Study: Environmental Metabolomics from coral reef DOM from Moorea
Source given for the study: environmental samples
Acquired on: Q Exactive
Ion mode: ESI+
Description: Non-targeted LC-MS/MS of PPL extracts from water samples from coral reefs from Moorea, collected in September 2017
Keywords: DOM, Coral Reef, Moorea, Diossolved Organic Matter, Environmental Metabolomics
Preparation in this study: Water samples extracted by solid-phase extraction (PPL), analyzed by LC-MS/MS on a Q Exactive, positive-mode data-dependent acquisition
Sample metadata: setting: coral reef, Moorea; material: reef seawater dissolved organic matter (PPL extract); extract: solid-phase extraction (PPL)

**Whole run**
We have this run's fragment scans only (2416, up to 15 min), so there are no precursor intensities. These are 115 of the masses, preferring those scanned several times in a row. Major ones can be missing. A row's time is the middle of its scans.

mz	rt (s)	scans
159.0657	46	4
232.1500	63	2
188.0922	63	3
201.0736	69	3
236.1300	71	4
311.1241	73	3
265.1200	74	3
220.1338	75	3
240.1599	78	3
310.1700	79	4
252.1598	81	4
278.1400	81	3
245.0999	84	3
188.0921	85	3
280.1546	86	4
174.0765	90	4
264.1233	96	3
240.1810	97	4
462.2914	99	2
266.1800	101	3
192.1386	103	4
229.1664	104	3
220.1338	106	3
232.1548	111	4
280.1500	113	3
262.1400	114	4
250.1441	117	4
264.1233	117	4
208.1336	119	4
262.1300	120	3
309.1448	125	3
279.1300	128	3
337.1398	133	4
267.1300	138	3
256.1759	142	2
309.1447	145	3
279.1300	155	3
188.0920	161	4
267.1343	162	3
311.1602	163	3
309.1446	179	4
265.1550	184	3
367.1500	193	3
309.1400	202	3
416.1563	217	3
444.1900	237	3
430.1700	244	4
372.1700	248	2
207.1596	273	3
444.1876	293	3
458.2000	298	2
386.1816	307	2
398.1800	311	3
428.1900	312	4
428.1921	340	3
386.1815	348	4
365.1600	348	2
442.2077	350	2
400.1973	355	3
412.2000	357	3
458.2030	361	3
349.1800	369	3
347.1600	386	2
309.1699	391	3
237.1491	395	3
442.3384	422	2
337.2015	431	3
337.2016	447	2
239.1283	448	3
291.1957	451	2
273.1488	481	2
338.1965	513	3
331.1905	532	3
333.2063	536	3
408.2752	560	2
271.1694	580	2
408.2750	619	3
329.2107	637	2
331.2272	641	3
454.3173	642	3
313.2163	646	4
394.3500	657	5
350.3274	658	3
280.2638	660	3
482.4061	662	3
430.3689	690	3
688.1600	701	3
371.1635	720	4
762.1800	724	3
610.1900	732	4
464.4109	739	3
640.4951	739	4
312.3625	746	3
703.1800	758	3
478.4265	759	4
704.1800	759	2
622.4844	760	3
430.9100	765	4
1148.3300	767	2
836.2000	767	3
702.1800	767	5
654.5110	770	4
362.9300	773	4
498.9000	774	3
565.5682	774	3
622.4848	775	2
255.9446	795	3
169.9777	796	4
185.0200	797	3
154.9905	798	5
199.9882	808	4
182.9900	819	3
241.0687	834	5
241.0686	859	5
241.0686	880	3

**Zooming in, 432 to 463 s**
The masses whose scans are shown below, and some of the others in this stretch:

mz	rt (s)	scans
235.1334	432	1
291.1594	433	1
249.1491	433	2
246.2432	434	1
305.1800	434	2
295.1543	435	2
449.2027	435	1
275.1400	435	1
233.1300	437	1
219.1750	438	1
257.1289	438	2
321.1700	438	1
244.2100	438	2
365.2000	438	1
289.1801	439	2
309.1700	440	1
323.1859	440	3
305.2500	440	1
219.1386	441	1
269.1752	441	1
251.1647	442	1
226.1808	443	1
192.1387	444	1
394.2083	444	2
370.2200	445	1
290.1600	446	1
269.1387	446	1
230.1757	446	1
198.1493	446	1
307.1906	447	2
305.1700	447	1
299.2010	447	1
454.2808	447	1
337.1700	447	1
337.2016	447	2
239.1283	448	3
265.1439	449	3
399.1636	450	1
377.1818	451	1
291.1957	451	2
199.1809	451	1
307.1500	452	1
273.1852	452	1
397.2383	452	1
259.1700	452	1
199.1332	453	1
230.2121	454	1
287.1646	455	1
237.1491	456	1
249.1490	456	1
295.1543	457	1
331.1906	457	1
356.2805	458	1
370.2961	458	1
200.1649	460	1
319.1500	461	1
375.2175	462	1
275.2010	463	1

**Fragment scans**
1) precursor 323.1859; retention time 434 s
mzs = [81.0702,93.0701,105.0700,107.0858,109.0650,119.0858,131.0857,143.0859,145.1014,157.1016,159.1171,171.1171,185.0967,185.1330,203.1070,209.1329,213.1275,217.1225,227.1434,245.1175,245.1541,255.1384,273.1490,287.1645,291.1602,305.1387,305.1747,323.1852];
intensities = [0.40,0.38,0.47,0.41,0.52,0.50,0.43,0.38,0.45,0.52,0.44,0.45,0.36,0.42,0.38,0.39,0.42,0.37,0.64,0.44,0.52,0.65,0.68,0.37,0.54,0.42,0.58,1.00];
Ion C18H27O5+, likely [M+H]+ of C18H26O5; structure open.
Peaks:
  m/z 81.0702 C6H9+
  m/z 93.0701 C7H9+
  m/z 105.0700 C8H9+
  m/z 107.0858 C8H11+
  m/z 109.0650 C7H9O+
  m/z 119.0858 C9H11+
  m/z 131.0857 C10H11+
  m/z 143.0859 C11H11+
  m/z 145.1014 C11H13+
  m/z 157.1016 C12H13+
  m/z 159.1171 C12H15+
  m/z 171.1171 C13H15+
  m/z 185.1330 C14H17+
  m/z 203.1070 C13H15O2+
  m/z 209.1329 C16H17+
  m/z 213.1275 C15H17O+
  m/z 217.1225 C14H17O2+
  m/z 227.1434 C16H19O+
  m/z 245.1175 C15H17O3+
  m/z 245.1541 C16H21O2+ (loss of C2H6O3)
  m/z 255.1384 C17H19O2+
  m/z 273.1490 C17H21O3+
  m/z 287.1645 C18H23O3+ (loss of 2 H2O)
  m/z 291.1602 C17H23O4+ (loss of CH4O)
  m/z 305.1747 C18H25O4+ (loss of H2O)
  m/z 323.1852 precursor

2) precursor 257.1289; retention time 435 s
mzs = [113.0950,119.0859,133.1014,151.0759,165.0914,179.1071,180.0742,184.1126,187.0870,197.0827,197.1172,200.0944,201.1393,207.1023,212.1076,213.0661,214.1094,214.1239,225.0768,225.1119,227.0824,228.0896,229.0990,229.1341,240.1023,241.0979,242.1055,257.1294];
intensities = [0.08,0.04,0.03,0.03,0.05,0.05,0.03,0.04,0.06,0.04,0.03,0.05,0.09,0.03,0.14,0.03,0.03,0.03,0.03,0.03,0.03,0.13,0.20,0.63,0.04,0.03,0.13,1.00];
Composition C15H17N2O2+; not identified further.
Peaks:
  m/z 119.0859 C9H11+
  m/z 133.1014 C10H13+
  m/z 151.0759 C9H11O2+
  m/z 165.0914 C10H13O2+ (loss of C5H4N2)
  m/z 179.1071 C11H15O2+ (loss of C4H2N2)
  m/z 184.1126 C13H14N+ (loss of C2H3NO2)
  m/z 187.0870 C11H11N2O+ (loss of C4H6O)
  m/z 201.1393 C13H17N2+ (loss of C2O2)
  m/z 212.1076 C14H14NO+ (loss of CH3NO)
  m/z 213.0661 C12H9N2O2+ (loss of C3H8)
  m/z 214.1239 C14H16NO+ (loss of HNCO)
  m/z 227.0824 C13H11N2O2+ (loss of C2H6)
  m/z 228.0896 C13H12N2O2+•
  m/z 229.1341 C14H17N2O+ (loss of CO)
  m/z 240.1023 C15H14NO2+ (loss of NH3)
  m/z 241.0979 C14H13N2O2+ (loss of CH4)
  m/z 242.1055 C14H14N2O2+•
  m/z 257.1294 precursor

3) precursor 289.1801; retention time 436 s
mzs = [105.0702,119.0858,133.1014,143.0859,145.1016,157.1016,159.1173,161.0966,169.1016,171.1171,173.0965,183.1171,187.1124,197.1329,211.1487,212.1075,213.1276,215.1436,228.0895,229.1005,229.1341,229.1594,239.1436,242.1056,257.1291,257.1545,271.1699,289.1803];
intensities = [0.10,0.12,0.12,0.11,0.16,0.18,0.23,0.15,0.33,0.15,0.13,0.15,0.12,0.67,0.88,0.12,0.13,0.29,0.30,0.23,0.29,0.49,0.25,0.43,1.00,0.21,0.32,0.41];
Best ion formula, uncertain: C18H25O3+.
Peaks:
  m/z 105.0702 C8H9+
  m/z 119.0858 C9H11+
  m/z 133.1014 C10H13+
  m/z 143.0859 C11H11+
  m/z 145.1016 C11H13+
  m/z 157.1016 C12H13+
  m/z 159.1173 C12H15+
  m/z 161.0966 C11H13O+
  m/z 169.1016 C13H13+
  m/z 171.1171 C13H15+
  m/z 173.0965 C12H13O+
  m/z 183.1171 C14H15+
  m/z 187.1124 C13H15O+
  m/z 197.1329 C15H17+ (loss of C3H8O3)
  m/z 211.1487 C16H19+ (loss of C2H6O3)
  m/z 213.1276 C15H17O+ (loss of C3H8O2)
  m/z 215.1436 C15H19O+ (loss of C3H6O2)
  m/z 229.1594 C16H21O+ (loss of C2H4O2)
  m/z 239.1436 C17H19O+
  m/z 257.1545 C17H21O2+ (loss of CH4O)
  m/z 271.1699 C18H23O2+ (loss of H2O)
  m/z 289.1803 precursor

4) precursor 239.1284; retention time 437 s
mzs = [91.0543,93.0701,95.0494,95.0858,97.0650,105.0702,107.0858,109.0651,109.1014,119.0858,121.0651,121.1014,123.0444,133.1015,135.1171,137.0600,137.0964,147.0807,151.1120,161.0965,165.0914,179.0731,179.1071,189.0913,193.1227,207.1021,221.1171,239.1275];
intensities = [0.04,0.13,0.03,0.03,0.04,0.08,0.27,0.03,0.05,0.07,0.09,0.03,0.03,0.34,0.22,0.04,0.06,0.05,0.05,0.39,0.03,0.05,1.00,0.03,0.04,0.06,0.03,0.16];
Level 3: related to the [M+H]+ ion of Loliolide, CC1(C)CC(O)CC2(C)OC(=O)C=C12, with +C2H2O (+42.0106 Da). So [M+H]+ of C13H18O4. Most simply an acetyl group added, position undetermined. The scaffold is a hypothesis.
Peaks:
  m/z 91.0543 C7H7+
  m/z 93.0701 C7H9+
  m/z 95.0494 C6H7O+
  m/z 95.0858 C7H11+
  m/z 105.0702 C8H9+
  m/z 107.0858 C8H11+
  m/z 109.0651 C7H9O+
  m/z 109.1014 C8H13+
  m/z 119.0858 C9H11+
  m/z 121.0651 C8H9O+
  m/z 123.0444 C7H7O2+
  m/z 133.1015 C10H13+
  m/z 135.1171 C10H15+
  m/z 137.0600 C8H9O2+
  m/z 137.0964 C9H13O+
  m/z 147.0807 C10H11O+ (loss of C3H8O3)
  m/z 151.1120 C10H15O+ (loss of C3H4O3)
  m/z 161.0965 C11H13O+ (loss of C2H6O3)
  m/z 165.0914 C10H13O2+ (loss of C3H6O2)
  m/z 179.1071 C11H15O2+ (loss of C2H4O2)
  m/z 193.1227 C12H17O2+ (loss of CH2O2)
  m/z 221.1171 C13H17O3+ (loss of H2O)
  m/z 239.1275 precursor

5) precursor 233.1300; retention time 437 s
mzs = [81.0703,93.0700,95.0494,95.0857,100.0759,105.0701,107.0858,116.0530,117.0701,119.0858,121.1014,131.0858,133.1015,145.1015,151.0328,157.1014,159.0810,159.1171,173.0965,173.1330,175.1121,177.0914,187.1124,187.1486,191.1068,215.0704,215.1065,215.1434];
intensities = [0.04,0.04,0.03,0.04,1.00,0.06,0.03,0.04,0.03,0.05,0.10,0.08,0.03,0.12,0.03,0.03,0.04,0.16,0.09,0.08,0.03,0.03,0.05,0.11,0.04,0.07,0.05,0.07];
By mass alone: 159.1171 C12H15+, 145.1015 C11H13+, 131.0858 C10H11+, 121.1014 C9H13+, 105.0701 C8H9+, 100.0759 C5H10NO+. No confident formula. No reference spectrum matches.

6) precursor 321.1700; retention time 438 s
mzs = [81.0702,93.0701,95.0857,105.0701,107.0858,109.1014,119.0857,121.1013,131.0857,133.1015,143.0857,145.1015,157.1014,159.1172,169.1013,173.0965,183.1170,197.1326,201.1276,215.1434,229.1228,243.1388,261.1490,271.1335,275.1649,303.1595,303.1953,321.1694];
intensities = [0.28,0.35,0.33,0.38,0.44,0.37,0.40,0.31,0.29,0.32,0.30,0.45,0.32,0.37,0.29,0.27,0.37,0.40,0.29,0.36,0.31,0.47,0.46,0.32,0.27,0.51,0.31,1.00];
Ion C18H25O5+, likely [M+H]+ of C18H24O5; structure open.
Peaks:
  m/z 81.0702 C6H9+
  m/z 93.0701 C7H9+
  m/z 95.0857 C7H11+
  m/z 105.0701 C8H9+
  m/z 107.0858 C8H11+
  m/z 109.1014 C8H13+
  m/z 119.0857 C9H11+
  m/z 121.1013 C9H13+
  m/z 131.0857 C10H11+
  m/z 133.1015 C10H13+
  m/z 143.0857 C11H11+
  m/z 145.1015 C11H13+
  m/z 157.1014 C12H13+
  m/z 159.1172 C12H15+
  m/z 169.1013 C13H13+
  m/z 173.0965 C12H13O+
  m/z 183.1170 C14H15+
  m/z 197.1326 C15H17+
  m/z 201.1276 C14H17O+
  m/z 215.1434 C15H19O+
  m/z 229.1228 C15H17O2+ (loss of C3H8O3)
  m/z 243.1388 C16H19O2+ (loss of C2H6O3)
  m/z 261.1490 C16H21O3+ (loss of C2H4O2)
  m/z 271.1335 C17H19O3+
  m/z 275.1649 C17H23O3+ (loss of CH2O2)
  m/z 303.1595 C18H23O4+ (loss of H2O)
  m/z 321.1694 precursor

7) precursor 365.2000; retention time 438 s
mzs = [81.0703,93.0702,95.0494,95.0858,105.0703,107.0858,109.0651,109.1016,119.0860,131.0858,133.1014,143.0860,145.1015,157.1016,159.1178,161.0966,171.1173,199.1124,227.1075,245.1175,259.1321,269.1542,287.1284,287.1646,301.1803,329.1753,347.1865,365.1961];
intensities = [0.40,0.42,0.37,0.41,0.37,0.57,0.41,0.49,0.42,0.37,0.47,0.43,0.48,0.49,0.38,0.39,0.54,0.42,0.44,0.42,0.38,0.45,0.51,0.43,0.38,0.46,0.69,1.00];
Likely calcium adduct ion: CaC16H36NO3Cl+.

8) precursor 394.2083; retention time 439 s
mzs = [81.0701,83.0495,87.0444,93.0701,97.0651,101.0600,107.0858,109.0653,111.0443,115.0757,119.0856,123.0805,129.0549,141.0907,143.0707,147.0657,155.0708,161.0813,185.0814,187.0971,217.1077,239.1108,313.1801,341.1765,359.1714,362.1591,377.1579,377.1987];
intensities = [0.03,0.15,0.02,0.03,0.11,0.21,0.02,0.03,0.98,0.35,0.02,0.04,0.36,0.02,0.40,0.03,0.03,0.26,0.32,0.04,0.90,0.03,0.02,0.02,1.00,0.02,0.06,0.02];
Ion C17H32NO9+, likely [M+NH4]+ of C17H28O9; structure open.
Peaks:
  m/z 83.0495 C5H7O+
  m/z 97.0651 C6H9O+
  m/z 101.0600 C5H9O2+
  m/z 111.0443 C6H7O2+
  m/z 115.0757 C6H11O2+
  m/z 129.0549 C6H9O3+
  m/z 143.0707 C7H11O3+
  m/z 161.0813 C7H13O4+
  m/z 185.0814 C9H13O4+
  m/z 187.0971 C9H15O4+
  m/z 217.1077 C10H17O5+
  m/z 359.1714 C17H27O8+ (loss of H2O + NH3)

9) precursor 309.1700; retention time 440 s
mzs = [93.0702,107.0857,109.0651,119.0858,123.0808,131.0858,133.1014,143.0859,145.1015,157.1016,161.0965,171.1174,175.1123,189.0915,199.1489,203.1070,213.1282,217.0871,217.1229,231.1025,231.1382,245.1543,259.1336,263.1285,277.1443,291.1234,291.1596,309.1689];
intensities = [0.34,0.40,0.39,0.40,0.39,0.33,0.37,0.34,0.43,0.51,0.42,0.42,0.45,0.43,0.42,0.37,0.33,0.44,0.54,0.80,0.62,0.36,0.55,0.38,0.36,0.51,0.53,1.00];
Composition C17H25O5+; not identified further.
Peaks:
  m/z 93.0702 C7H9+
  m/z 107.0857 C8H11+
  m/z 109.0651 C7H9O+
  m/z 119.0858 C9H11+
  m/z 123.0808 C8H11O+
  m/z 131.0858 C10H11+
  m/z 133.1014 C10H13+
  m/z 143.0859 C11H11+
  m/z 145.1015 C11H13+
  m/z 157.1016 C12H13+
  m/z 161.0965 C11H13O+
  m/z 171.1174 C13H15+
  m/z 175.1123 C12H15O+
  m/z 189.0915 C12H13O2+
  m/z 199.1489 C15H19+
  m/z 203.1070 C13H15O2+
  m/z 213.1282 C15H17O+
  m/z 217.1229 C14H17O2+ (loss of C3H8O3)
  m/z 231.1025 C14H15O3+
  m/z 231.1382 C15H19O2+ (loss of C2H6O3)
  m/z 245.1543 C16H21O2+ (loss of CH2O2 + H2O)
  m/z 259.1336 C16H19O3+
  m/z 263.1285 C15H19O4+ (loss of C2H6O)
  m/z 277.1443 C16H21O4+ (loss of CH4O)
  m/z 291.1596 C17H23O4+ (loss of H2O)
  m/z 309.1689 precursor

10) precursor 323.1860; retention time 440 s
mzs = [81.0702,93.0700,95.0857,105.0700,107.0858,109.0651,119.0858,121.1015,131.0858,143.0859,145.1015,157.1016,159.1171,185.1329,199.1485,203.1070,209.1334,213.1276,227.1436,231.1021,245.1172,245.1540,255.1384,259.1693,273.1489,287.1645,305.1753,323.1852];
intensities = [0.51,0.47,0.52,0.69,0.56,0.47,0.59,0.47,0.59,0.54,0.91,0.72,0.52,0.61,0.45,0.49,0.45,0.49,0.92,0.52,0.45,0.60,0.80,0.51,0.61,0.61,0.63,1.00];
Ion C18H27O5+, likely [M+H]+ of C18H26O5; structure open.
Peaks:
  m/z 81.0702 C6H9+
  m/z 93.0700 C7H9+
  m/z 95.0857 C7H11+
  m/z 105.0700 C8H9+
  m/z 107.0858 C8H11+
  m/z 109.0651 C7H9O+
  m/z 119.0858 C9H11+
  m/z 121.1015 C9H13+
  m/z 131.0858 C10H11+
  m/z 143.0859 C11H11+
  m/z 145.1015 C11H13+
  m/z 157.1016 C12H13+
  m/z 159.1171 C12H15+
  m/z 185.1329 C14H17+
  m/z 199.1485 C15H19+
  m/z 203.1070 C13H15O2+
  m/z 209.1334 C16H17+
  m/z 213.1276 C15H17O+
  m/z 227.1436 C16H19O+
  m/z 245.1172 C15H17O3+
  m/z 245.1540 C16H21O2+ (loss of C2H6O3)
  m/z 255.1384 C17H19O2+
  m/z 259.1693 C17H23O2+ (loss of CH2O2 + H2O)
  m/z 273.1489 C17H21O3+
  m/z 287.1645 C18H23O3+ (loss of 2 H2O)
  m/z 305.1753 C18H25O4+ (loss of H2O)
  m/z 323.1852 precursor

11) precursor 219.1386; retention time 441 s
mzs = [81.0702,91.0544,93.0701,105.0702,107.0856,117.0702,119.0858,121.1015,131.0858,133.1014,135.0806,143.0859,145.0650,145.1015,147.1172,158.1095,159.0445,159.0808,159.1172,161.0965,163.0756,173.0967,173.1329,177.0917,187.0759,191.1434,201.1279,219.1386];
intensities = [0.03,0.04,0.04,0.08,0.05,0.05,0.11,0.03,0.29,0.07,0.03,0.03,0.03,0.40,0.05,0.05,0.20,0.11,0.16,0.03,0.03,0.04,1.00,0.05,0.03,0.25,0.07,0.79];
Composition C14H19O2+; not identified further.
Peaks:
  m/z 105.0702 C8H9+
  m/z 107.0856 C8H11+
  m/z 117.0702 C9H9+
  m/z 119.0858 C9H11+
  m/z 131.0858 C10H11+ (loss of C4H8O2)
  m/z 133.1014 C10H13+ (loss of C4H6O2)
  m/z 145.1015 C11H13+ (loss of C3H6O2)
  m/z 147.1172 C11H15+ (loss of C3H4O2)
  m/z 159.0808 C11H11O+ (loss of C3H8O)
  m/z 159.1172 C12H15+ (loss of C2H4O2)
  m/z 173.1329 C13H17+ (loss of CH2O2)
  m/z 177.0917 C11H13O2+ (loss of C3H6)
  m/z 191.1434 C13H19O+ (loss of CO)
  m/z 201.1279 C14H17O+ (loss of H2O)
  m/z 219.1386 precursor

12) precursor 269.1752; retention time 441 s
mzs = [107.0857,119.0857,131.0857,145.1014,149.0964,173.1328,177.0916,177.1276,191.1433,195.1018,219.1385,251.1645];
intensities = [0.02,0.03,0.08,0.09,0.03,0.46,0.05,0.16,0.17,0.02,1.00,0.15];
Ion C15H25O4+, likely [M+H]+ of C15H24O4; structure open.
Peaks:
  m/z 131.0857 C10H11+
  m/z 145.1014 C11H13+
  m/z 173.1328 C13H17+
  m/z 177.1276 C12H17O+ (loss of C3H8O3)
  m/z 191.1433 C13H19O+ (loss of C2H6O3)
  m/z 219.1385 C14H19O2+
  m/z 251.1645 C15H23O3+ (loss of H2O)

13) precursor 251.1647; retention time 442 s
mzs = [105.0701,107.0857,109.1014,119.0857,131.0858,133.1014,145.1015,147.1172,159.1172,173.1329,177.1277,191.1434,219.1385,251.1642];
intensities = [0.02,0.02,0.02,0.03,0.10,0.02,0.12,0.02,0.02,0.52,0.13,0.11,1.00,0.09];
Elutes with scan 12, and together they fit one molecule, C15H24O4, as [M+H]+ there and [M+H-H2O]+ here. The ion is then C15H23O3+.
Peaks:
  m/z 131.0858 C10H11+
  m/z 145.1015 C11H13+
  m/z 173.1329 C13H17+ (loss of C2H6O3)
  m/z 177.1277 C12H17O+ (loss of C3H6O2)
  m/z 191.1434 C13H19O+ (loss of C2H4O2)
  m/z 219.1385 C14H19O2+ (loss of CH4O)
  m/z 251.1642 precursor

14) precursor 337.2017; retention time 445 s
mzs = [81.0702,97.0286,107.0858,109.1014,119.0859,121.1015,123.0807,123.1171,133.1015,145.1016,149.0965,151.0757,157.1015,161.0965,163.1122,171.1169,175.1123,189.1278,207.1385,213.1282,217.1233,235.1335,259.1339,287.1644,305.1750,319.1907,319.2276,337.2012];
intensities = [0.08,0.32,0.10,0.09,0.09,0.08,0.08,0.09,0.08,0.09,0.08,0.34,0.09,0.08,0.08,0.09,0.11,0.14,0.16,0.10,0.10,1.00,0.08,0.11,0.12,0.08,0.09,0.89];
Composition C19H29O5+; not identified further.
Peaks:
  m/z 81.0702 C6H9+
  m/z 97.0286 C5H5O2+
  m/z 107.0858 C8H11+
  m/z 109.1014 C8H13+
  m/z 119.0859 C9H11+
  m/z 121.1015 C9H13+
  m/z 123.0807 C8H11O+
  m/z 123.1171 C9H15+
  m/z 133.1015 C10H13+
  m/z 145.1016 C11H13+
  m/z 149.0965 C10H13O+
  m/z 151.0757 C9H11O2+
  m/z 157.1015 C12H13+
  m/z 161.0965 C11H13O+
  m/z 163.1122 C11H15O+
  m/z 171.1169 C13H15+
  m/z 175.1123 C12H15O+
  m/z 189.1278 C13H17O+
  m/z 207.1385 C13H19O2+
  m/z 217.1233 C14H17O2+
  m/z 235.1335 C14H19O3+
  m/z 259.1339 C16H19O3+
  m/z 287.1644 C18H23O3+
  m/z 305.1750 C18H25O4+ (loss of CH4O)
  m/z 319.1907 C19H27O4+ (loss of H2O)
  m/z 337.2012 precursor

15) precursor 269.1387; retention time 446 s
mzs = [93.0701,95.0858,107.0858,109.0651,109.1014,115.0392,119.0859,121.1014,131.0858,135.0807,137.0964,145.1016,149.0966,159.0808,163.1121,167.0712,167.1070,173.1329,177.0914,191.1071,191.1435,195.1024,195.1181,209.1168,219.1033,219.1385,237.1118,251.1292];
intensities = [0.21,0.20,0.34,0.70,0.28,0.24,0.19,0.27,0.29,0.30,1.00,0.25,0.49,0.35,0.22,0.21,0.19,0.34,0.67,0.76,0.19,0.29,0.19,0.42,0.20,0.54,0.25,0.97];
Composition C14H21O5+; not identified further.
Peaks:
  m/z 93.0701 C7H9+
  m/z 95.0858 C7H11+
  m/z 107.0858 C8H11+
  m/z 109.0651 C7H9O+
  m/z 109.1014 C8H13+
  m/z 115.0392 C5H7O3+
  m/z 119.0859 C9H11+
  m/z 121.1014 C9H13+
  m/z 131.0858 C10H11+
  m/z 135.0807 C9H11O+
  m/z 137.0964 C9H13O+
  m/z 145.1016 C11H13+
  m/z 149.0966 C10H13O+
  m/z 159.0808 C11H11O+
  m/z 163.1121 C11H15O+
  m/z 167.0712 C9H11O3+
  m/z 167.1070 C10H15O2+
  m/z 173.1329 C13H17+ (loss of CH4O5)
  m/z 177.0914 C11H13O2+ (loss of C3H8O3)
  m/z 191.1071 C12H15O2+ (loss of C2H6O3)
  m/z 191.1435 C13H19O+ (loss of CH2O4)
  m/z 195.1024 C11H15O3+ (loss of C3H6O2)
  m/z 209.1168 C12H17O3+ (loss of C2H4O2)
  m/z 237.1118 C13H17O4+ (loss of CH4O)
  m/z 251.1292 C14H19O4+ (loss of H2O)

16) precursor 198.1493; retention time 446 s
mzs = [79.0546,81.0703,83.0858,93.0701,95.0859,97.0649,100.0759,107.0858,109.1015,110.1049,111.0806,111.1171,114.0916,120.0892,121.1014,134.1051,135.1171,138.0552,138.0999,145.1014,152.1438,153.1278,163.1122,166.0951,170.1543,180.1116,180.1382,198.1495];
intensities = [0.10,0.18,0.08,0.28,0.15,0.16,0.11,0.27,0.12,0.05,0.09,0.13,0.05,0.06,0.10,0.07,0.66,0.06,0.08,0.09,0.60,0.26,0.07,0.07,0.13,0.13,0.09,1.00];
Composition C11H20NO2+; not identified further.
Peaks:
  m/z 79.0546 C6H7+
  m/z 81.0703 C6H9+
  m/z 83.0858 C6H11+
  m/z 93.0701 C7H9+
  m/z 95.0859 C7H11+
  m/z 97.0649 C6H9O+
  m/z 100.0759 C5H10NO+ (loss of C6H10O)
  m/z 107.0858 C8H11+ (loss of C3H9NO2)
  m/z 109.1015 C8H13+ (loss of C3H7NO2)
  m/z 111.0806 C7H11O+ (loss of C4H9NO)
  m/z 111.1171 C8H15+ (loss of C3H5NO2)
  m/z 114.0916 C6H12NO+ (loss of C5H8O)
  m/z 121.1014 C9H13+ (loss of C2H7NO2)
  m/z 135.1171 C10H15+ (loss of CH5NO2)
  m/z 145.1014 C11H13+ (loss of 2 H2O + NH3)
  m/z 152.1438 C10H18N+ (loss of CH2O2)
  m/z 153.1278 C10H17O+ (loss of CH3NO)
  m/z 163.1122 C11H15O+ (loss of H2O + NH3)
  m/z 170.1543 C10H20NO+ (loss of CO)
  m/z 180.1382 C11H18NO+ (loss of H2O)
  m/z 198.1495 precursor

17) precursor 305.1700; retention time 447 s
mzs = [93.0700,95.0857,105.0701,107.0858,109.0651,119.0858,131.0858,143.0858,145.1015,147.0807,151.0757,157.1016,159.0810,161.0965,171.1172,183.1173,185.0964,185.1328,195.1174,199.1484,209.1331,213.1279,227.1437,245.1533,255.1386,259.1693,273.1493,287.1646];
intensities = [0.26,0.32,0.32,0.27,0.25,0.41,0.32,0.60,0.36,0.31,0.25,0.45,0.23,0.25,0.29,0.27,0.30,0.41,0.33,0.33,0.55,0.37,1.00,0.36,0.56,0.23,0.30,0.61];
By mass alone: 171.1172 C13H15+, 157.1016 C12H13+, 145.1015 C11H13+, 143.0858 C11H11+, 131.0858 C10H11+, 119.0858 C9H11+, 109.0651 C7H9O+, 107.0858 C8H11+, 105.0701 C8H9+, 95.0857 C7H11+, 93.0700 C7H9+. No confident formula. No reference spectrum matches.

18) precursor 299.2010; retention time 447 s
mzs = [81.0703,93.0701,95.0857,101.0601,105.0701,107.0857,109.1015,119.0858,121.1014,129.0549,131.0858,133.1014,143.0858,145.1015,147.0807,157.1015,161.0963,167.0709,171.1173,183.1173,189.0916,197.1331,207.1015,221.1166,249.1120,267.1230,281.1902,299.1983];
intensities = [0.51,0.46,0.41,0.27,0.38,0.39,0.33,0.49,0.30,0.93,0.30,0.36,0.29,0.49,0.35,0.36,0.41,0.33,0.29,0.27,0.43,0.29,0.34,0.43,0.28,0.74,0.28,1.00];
Losses from the precursor: H2O to 281.1902. By mass alone: 171.1173 C13H15+, 157.1015 C12H13+, 145.1015 C11H13+, 143.0858 C11H11+, 133.1014 C10H13+, 131.0858 C10H11+, 121.1014 C9H13+, 119.0858 C9H11+, 109.1015 C8H13+, 107.0857 C8H11+, 105.0701 C8H9+, 101.0601 C5H9O2+, 95.0857 C7H11+, 93.0701 C7H9+, 81.0703 C6H9+. No confident formula. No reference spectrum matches.

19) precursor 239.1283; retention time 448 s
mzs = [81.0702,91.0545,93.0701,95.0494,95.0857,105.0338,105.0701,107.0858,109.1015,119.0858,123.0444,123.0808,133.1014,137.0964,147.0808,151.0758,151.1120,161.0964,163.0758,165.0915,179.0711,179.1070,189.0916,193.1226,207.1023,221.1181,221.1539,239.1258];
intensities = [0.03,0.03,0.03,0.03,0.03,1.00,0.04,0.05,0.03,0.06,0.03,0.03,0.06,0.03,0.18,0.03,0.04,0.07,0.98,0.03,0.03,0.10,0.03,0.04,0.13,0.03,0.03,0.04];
Composition C13H19O4+; not identified further. Likely class: Benzene and substituted derivatives.
Peaks:
  m/z 105.0338 C7H5O+
  m/z 107.0858 C8H11+
  m/z 119.0858 C9H11+
  m/z 133.1014 C10H13+
  m/z 147.0808 C10H11O+ (loss of C3H8O3)
  m/z 161.0964 C11H13O+ (loss of C2H6O3)
  m/z 163.0758 C10H11O2+ (loss of C3H8O2)
  m/z 179.1070 C11H15O2+ (loss of C2H4O2)
  m/z 207.1023 C12H15O3+ (loss of CH4O)
  m/z 239.1258 precursor

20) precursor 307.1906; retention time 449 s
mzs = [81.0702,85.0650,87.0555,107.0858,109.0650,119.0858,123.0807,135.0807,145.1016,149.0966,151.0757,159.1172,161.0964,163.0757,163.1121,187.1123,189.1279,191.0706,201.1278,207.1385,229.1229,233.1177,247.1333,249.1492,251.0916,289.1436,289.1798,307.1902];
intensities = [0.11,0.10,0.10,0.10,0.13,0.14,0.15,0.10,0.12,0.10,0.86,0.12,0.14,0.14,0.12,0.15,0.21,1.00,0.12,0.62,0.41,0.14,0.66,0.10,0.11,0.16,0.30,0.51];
Composition C18H27O4+; not identified further.
Peaks:
  m/z 81.0702 C6H9+
  m/z 85.0650 C5H9O+
  m/z 107.0858 C8H11+
  m/z 109.0650 C7H9O+
  m/z 119.0858 C9H11+
  m/z 123.0807 C8H11O+
  m/z 135.0807 C9H11O+
  m/z 145.1016 C11H13+
  m/z 149.0966 C10H13O+
  m/z 151.0757 C9H11O2+
  m/z 159.1172 C12H15+
  m/z 161.0964 C11H13O+
  m/z 163.0757 C10H11O2+
  m/z 163.1121 C11H15O+
  m/z 187.1123 C13H15O+
  m/z 189.1279 C13H17O+
  m/z 191.0706 C11H11O3+
  m/z 201.1278 C14H17O+
  m/z 207.1385 C13H19O2+
  m/z 229.1229 C15H17O2+
  m/z 233.1177 C14H17O3+ (loss of C4H10O)
  m/z 247.1333 C15H19O3+ (loss of C3H8O)
  m/z 249.1492 C15H21O3+ (loss of C3H6O)
  m/z 289.1798 C18H25O3+ (loss of H2O)
  m/z 307.1902 precursor

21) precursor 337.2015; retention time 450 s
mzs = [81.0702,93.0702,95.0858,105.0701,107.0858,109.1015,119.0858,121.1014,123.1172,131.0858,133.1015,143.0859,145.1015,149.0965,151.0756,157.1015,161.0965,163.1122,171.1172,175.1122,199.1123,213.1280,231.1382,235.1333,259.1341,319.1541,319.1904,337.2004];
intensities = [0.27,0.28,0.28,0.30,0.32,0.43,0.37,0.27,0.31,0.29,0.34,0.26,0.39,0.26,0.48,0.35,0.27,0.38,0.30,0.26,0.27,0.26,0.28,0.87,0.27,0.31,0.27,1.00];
Composition C19H29O5+; not identified further.
Peaks:
  m/z 81.0702 C6H9+
  m/z 93.0702 C7H9+
  m/z 95.0858 C7H11+
  m/z 105.0701 C8H9+
  m/z 107.0858 C8H11+
  m/z 109.1015 C8H13+
  m/z 119.0858 C9H11+
  m/z 121.1014 C9H13+
  m/z 123.1172 C9H15+
  m/z 131.0858 C10H11+
  m/z 133.1015 C10H13+
  m/z 143.0859 C11H11+
  m/z 145.1015 C11H13+
  m/z 149.0965 C10H13O+
  m/z 151.0756 C9H11O2+
  m/z 157.1015 C12H13+
  m/z 161.0965 C11H13O+
  m/z 163.1122 C11H15O+
  m/z 171.1172 C13H15+
  m/z 175.1122 C12H15O+
  m/z 231.1382 C15H19O2+
  m/z 235.1333 C14H19O3+
  m/z 259.1341 C16H19O3+
  m/z 319.1904 C19H27O4+ (loss of H2O)
  m/z 337.2004 precursor

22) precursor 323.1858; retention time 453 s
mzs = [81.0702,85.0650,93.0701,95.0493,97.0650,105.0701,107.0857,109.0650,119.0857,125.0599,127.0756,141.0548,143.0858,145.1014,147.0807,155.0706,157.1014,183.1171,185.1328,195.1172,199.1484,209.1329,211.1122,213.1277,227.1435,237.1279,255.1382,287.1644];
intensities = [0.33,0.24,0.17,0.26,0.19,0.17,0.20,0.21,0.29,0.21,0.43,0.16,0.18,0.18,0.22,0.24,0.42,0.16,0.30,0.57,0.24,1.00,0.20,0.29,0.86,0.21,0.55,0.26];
Ion C18H27O5+, likely [M+H]+ of C18H26O5; structure open.
Peaks:
  m/z 81.0702 C6H9+
  m/z 85.0650 C5H9O+
  m/z 93.0701 C7H9+
  m/z 95.0493 C6H7O+
  m/z 97.0650 C6H9O+
  m/z 105.0701 C8H9+
  m/z 107.0857 C8H11+
  m/z 109.0650 C7H9O+
  m/z 119.0857 C9H11+
  m/z 125.0599 C7H9O2+
  m/z 127.0756 C7H11O2+
  m/z 141.0548 C7H9O3+
  m/z 143.0858 C11H11+
  m/z 145.1014 C11H13+
  m/z 147.0807 C10H11O+
  m/z 155.0706 C8H11O3+
  m/z 157.1014 C12H13+
  m/z 185.1328 C14H17+
  m/z 195.1172 C15H15+
  m/z 199.1484 C15H19+
  m/z 209.1329 C16H17+
  m/z 211.1122 C15H15O+
  m/z 213.1277 C15H17O+
  m/z 227.1435 C16H19O+
  m/z 237.1279 C17H17O+
  m/z 255.1382 C17H19O2+
  m/z 287.1644 C18H23O3+ (loss of 2 H2O)

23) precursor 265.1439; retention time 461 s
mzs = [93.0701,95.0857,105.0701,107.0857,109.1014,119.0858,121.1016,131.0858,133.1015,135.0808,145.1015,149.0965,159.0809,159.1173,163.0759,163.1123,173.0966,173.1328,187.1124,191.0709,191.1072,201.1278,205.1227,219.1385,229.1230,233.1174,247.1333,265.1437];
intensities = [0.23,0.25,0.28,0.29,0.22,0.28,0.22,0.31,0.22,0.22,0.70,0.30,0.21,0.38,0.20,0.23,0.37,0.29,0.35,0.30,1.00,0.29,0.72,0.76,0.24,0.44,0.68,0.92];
Composition C15H21O4+; not identified further.
Peaks:
  m/z 93.0701 C7H9+
  m/z 95.0857 C7H11+
  m/z 105.0701 C8H9+
  m/z 107.0857 C8H11+
  m/z 109.1014 C8H13+
  m/z 119.0858 C9H11+
  m/z 121.1016 C9H13+
  m/z 131.0858 C10H11+
  m/z 133.1015 C10H13+
  m/z 135.0808 C9H11O+
  m/z 145.1015 C11H13+
  m/z 149.0965 C10H13O+
  m/z 159.0809 C11H11O+
  m/z 159.1173 C12H15+
  m/z 163.0759 C10H11O2+
  m/z 163.1123 C11H15O+
  m/z 173.0966 C12H13O+ (loss of C3H8O3)
  m/z 173.1328 C13H17+ (loss of C2H4O4)
  m/z 187.1124 C13H15O+ (loss of C2H6O3)
  m/z 191.0709 C11H11O3+ (loss of C4H10O)
  m/z 191.1072 C12H15O2+ (loss of C3H6O2)
  m/z 201.1278 C14H17O+ (loss of CH2O2 + H2O)
  m/z 205.1227 C13H17O2+ (loss of C2H4O2)
  m/z 219.1385 C14H19O2+ (loss of CH2O2)
  m/z 229.1230 C15H17O2+ (loss of 2 H2O)
  m/z 233.1174 C14H17O3+ (loss of CH4O)
  m/z 247.1333 C15H19O3+ (loss of H2O)
  m/z 265.1437 precursor

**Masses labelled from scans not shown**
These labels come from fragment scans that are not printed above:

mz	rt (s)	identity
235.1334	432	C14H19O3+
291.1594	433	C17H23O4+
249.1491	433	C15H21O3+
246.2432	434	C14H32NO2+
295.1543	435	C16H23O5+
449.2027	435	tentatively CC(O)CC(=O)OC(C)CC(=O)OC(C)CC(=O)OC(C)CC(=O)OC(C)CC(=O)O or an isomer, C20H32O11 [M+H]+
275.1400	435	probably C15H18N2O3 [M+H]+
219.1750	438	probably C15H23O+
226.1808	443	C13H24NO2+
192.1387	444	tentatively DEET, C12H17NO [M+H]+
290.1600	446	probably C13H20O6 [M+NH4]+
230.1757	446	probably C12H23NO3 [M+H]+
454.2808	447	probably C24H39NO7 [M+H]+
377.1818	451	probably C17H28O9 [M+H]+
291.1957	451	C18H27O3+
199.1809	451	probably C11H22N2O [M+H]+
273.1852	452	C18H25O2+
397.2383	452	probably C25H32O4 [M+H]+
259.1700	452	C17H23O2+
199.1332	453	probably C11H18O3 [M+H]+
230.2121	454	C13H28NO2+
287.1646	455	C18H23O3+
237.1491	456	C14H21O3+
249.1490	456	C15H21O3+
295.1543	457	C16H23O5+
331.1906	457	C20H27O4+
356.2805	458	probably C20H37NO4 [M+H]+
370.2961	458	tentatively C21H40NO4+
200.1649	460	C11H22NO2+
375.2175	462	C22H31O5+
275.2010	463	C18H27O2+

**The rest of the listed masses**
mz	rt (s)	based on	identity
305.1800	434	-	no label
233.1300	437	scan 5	no label
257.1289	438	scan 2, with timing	probably [M+H-H2O]+ of the molecule that gives 275.1400 (C15H18N2O3)
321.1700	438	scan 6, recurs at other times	probably C18H24O5 [M+H]+ (perhaps background, or a peak's tail)
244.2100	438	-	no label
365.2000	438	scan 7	probably a calcium adduct ion
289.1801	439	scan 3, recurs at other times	tentatively C18H25O3+ (perhaps background, or a peak's tail)
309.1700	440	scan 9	C17H25O5+
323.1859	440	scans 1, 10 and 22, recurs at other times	probably C18H26O5 [M+H]+ (perhaps background, or a peak's tail)
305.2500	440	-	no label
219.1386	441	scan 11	C14H19O2+
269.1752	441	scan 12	probably C15H24O4 [M+H]+
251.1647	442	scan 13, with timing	probably [M+H-H2O]+ of the molecule that gives 269.1752 (C15H24O4)
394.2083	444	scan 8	probably C17H28O9 [M+NH4]+
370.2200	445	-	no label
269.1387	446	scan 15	C14H21O5+
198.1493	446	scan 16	C11H20NO2+
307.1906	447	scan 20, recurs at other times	C18H27O4+ (perhaps background, or a peak's tail)
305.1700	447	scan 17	no label
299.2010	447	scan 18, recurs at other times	no label (perhaps background, or a peak's tail)
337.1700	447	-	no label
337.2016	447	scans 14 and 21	C19H29O5+
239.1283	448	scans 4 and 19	probably C13H18O4 [M+H]+
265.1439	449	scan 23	C15H21O4+
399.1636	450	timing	probably [M+Na]+ of the molecule that gives 377.1818 (C17H28O9)
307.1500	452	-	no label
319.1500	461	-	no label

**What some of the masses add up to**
- At 435 s, 2 masses probably come from one molecule, C15H18N2O3: 275.1400 [M+H]+ and 257.1289 [M+H-H2O]+.
- At 441 s, 2 masses probably come from one molecule, C15H24O4: 269.1752 [M+H]+ and 251.1647 [M+H-H2O]+.
- At 451 s, 2 masses probably come from one molecule, C17H28O9: 377.1818 [M+H]+ and 399.1636 [M+Na]+.